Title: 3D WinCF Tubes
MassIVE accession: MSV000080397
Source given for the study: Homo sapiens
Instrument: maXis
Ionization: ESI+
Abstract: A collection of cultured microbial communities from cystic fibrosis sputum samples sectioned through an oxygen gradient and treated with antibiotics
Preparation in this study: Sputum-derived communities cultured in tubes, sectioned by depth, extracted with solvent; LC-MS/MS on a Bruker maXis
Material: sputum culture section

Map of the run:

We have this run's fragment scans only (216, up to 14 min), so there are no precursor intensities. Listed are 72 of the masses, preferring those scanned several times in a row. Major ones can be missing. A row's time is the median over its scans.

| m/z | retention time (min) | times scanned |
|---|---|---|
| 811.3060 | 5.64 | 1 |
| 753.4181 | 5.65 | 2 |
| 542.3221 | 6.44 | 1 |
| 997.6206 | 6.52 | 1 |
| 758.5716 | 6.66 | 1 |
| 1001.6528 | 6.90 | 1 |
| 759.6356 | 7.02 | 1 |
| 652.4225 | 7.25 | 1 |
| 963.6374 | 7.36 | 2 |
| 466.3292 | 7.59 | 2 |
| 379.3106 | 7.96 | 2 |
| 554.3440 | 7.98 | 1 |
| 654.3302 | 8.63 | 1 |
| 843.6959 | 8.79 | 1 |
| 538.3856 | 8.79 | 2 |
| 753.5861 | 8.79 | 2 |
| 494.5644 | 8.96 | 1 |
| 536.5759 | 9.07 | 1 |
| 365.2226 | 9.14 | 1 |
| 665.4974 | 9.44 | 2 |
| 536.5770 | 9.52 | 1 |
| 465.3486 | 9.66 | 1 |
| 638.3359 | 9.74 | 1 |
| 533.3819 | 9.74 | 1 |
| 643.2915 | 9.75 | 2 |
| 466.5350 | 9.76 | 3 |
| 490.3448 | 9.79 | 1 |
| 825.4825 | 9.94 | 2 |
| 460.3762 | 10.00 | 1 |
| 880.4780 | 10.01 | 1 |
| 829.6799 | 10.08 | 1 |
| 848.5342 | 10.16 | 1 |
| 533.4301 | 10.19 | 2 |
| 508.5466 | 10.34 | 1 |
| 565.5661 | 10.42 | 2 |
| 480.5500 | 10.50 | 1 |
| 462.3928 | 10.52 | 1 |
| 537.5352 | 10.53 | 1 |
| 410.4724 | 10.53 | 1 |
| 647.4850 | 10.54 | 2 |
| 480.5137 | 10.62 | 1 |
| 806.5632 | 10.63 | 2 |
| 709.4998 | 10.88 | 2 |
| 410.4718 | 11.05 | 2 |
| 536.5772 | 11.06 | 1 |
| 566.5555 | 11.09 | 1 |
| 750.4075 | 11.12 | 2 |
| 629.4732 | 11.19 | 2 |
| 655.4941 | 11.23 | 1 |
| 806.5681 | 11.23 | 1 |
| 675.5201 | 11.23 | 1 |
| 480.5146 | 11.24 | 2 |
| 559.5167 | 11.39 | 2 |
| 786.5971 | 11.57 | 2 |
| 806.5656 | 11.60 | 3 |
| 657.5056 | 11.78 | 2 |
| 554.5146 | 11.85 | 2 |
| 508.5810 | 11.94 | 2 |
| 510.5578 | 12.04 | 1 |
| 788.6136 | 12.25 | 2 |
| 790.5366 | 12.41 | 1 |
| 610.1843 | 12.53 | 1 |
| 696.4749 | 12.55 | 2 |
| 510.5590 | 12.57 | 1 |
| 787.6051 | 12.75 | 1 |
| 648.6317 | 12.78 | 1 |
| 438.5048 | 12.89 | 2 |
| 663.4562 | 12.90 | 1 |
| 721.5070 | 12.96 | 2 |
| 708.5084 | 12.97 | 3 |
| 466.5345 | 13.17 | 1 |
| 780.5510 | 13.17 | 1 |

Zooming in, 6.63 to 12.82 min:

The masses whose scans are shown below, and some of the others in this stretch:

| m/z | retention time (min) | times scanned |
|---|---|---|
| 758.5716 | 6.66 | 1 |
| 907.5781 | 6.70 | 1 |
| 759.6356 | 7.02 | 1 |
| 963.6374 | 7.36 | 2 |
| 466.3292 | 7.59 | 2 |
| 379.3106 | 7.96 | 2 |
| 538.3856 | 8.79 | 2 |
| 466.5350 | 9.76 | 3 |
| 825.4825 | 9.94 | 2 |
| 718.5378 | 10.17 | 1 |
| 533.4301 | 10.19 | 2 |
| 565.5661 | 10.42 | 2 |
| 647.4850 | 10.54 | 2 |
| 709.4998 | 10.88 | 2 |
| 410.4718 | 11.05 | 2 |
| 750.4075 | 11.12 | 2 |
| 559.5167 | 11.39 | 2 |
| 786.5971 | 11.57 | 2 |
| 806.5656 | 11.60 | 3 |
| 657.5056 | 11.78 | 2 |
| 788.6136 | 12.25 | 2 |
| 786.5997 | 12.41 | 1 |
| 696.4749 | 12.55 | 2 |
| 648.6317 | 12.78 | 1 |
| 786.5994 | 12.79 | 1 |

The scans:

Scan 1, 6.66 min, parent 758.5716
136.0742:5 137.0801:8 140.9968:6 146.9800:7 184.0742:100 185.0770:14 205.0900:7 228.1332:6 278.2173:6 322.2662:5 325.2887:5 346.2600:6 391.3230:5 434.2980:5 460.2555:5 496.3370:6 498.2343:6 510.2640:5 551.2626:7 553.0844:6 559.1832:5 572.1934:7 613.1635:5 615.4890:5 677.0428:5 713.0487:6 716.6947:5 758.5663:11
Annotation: Lipid PC 34:2 (C42H80NO8P, [M+H]+); chains and positions are not fixed.
Peak assignments:
- 136.0742 C8H10NO+
- 137.0801 C5H13O4+
- 228.1332 C8H23NO4P+
- 325.2887 C24H37+
- 346.2600 C18H36NO5+
- 434.2980 C22H45NO5P+
- 496.3370 C24H51NO7P+
- 615.4890 C39H68O3P+
- 758.5663 precursor

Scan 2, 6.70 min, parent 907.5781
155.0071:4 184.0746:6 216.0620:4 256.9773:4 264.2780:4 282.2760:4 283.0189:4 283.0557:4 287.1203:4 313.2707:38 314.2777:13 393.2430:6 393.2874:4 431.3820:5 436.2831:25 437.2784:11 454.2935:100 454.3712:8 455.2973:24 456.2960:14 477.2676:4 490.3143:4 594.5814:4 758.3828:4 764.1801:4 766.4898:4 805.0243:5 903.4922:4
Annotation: Ion formula C42H89N2O14P2+; adduct and structure open. Class: Glycerophospholipids.
Peak assignments:
- 155.0071 C5H3N2O4+
- 282.2760 C18H36NO+
- 313.2707 C19H37O3+

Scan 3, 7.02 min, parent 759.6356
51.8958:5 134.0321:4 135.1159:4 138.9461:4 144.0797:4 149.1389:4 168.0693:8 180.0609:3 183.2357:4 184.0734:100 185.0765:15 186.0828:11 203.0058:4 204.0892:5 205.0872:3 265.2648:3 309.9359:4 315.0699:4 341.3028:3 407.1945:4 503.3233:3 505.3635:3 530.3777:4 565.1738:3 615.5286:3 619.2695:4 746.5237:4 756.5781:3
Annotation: sphingomyelin; SM 38:1;O2; C43H87N2O6P; [M+H]+.
Peak assignments:
- 135.1159 C10H15+

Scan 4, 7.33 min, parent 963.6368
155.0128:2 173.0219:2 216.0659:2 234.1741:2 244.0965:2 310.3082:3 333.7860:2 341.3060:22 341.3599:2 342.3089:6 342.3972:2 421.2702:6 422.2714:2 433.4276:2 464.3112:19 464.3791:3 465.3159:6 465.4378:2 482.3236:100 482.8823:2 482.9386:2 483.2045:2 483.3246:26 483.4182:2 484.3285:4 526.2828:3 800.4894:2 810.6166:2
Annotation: Ion formula C46H97N2O14P2+; adduct and structure open. Class: Glycerophospholipids.

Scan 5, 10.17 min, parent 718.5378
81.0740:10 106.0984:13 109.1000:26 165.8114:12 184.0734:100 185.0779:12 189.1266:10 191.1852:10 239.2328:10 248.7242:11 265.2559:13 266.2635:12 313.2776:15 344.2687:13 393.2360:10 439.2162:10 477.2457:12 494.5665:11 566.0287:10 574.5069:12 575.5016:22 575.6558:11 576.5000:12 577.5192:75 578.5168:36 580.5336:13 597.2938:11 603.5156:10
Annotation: Ion formula C39H77NO8P+; adduct and structure open. Class: Glycerophospholipids.
Peak assignments:
- 109.1000 C8H13+
- 189.1266 C13H17O+
- 494.5665 C34H72N+
- 575.5016 C37H67O4+
- 576.5000 C36H66NO4+
- 577.5192 C37H69O4+

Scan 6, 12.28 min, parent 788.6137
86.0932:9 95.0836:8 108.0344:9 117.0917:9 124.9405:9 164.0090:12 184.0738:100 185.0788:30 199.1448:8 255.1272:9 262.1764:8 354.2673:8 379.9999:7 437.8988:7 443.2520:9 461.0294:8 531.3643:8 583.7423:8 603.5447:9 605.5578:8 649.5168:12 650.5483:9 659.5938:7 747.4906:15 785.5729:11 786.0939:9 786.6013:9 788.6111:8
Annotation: [M+H]+ of PC 36:1, C44H86NO8P (rule-based lipid annotation).
Peak assignments:
- 117.0917 C6H13O2+
- 164.0090 C4H7NO4P+
- 605.5578 C36H78O4P+
- 649.5168 C36H74O7P+
- 659.5938 C43H79O4+
- 788.6111 precursor

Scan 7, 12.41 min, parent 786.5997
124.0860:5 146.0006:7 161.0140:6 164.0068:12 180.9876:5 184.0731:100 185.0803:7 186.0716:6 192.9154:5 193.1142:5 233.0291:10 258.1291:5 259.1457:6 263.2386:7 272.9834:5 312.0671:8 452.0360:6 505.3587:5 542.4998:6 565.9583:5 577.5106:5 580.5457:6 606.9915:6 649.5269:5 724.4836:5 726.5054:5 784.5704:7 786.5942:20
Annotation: Fragments are those of a phosphatidylcholine. Mass fits PC 36:2, C44H84NO8P, as [M+H]+.
Peak assignments:
- 146.0006 C4H5NO3P+
- 180.9876 C4H6O6P+
- 185.0803 C9H13O4+
- 258.1291 C19H16N+
- 649.5269 C40H74O4P+
- 786.5942 precursor

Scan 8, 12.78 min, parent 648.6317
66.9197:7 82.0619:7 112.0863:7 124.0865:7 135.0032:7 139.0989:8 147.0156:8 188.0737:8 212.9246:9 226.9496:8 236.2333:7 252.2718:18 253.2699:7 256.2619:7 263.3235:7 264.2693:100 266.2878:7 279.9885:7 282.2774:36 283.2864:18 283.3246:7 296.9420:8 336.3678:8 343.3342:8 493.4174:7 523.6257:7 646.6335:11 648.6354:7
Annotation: ceramide; Cer 18:1;O2/24:1; C42H81NO3; [M+H]+.
Peak assignments:
- 256.2619 C16H34NO+
- 264.2693 C18H34N+
- 282.2774 C18H36NO+
- 343.3342 C25H43+

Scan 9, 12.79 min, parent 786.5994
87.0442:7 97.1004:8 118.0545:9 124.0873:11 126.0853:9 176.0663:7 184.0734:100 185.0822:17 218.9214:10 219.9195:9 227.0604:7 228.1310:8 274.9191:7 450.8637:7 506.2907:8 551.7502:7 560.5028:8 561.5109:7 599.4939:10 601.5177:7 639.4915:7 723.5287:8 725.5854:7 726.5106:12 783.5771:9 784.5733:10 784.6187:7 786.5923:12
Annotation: Fragments are those of a phosphatidylcholine. Mass fits PC 36:2, C44H84NO8P, as [M+H]+. Sum composition; the individual chains are not resolved.
Peak assignments:
- 87.0442 C4H7O2+
- 97.1004 C7H13+
- 560.5028 C36H66NO3+
- 601.5177 C39H69O4+
- 723.5287 C42H76O7P+
- 786.5923 precursor

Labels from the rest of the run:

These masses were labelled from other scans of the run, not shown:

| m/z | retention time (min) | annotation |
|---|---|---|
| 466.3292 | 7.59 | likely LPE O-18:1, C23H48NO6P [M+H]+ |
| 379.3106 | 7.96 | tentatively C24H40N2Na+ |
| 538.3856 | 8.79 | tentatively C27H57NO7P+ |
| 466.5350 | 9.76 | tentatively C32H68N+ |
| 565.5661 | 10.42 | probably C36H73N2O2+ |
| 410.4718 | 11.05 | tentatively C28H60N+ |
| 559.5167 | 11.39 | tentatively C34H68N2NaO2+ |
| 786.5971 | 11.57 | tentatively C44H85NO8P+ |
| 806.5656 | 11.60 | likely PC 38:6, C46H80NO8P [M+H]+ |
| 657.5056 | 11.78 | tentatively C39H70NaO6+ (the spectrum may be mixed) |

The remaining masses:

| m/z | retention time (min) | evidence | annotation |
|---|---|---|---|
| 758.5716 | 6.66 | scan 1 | PC 34:2, C42H80NO8P [M+H]+ |
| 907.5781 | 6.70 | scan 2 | C42H89N2O14P2+ |
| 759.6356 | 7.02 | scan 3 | SM 38:1;O2, C43H87N2O6P [M+H]+ |
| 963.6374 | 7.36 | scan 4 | C46H97N2O14P2+ |
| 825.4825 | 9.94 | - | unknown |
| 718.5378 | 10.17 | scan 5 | C39H77NO8P+ |
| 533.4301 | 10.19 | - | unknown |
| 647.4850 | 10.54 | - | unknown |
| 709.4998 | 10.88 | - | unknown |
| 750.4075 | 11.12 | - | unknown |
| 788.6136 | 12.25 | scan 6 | PC 36:1, C44H86NO8P [M+H]+ |
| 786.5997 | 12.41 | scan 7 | PC 36:2, C44H84NO8P [M+H]+ |
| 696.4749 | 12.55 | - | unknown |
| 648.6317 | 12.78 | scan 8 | Cer 18:1;O2/24:1, C42H81NO3 [M+H]+ |
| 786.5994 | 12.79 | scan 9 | PC 36:2, C44H84NO8P [M+H]+ |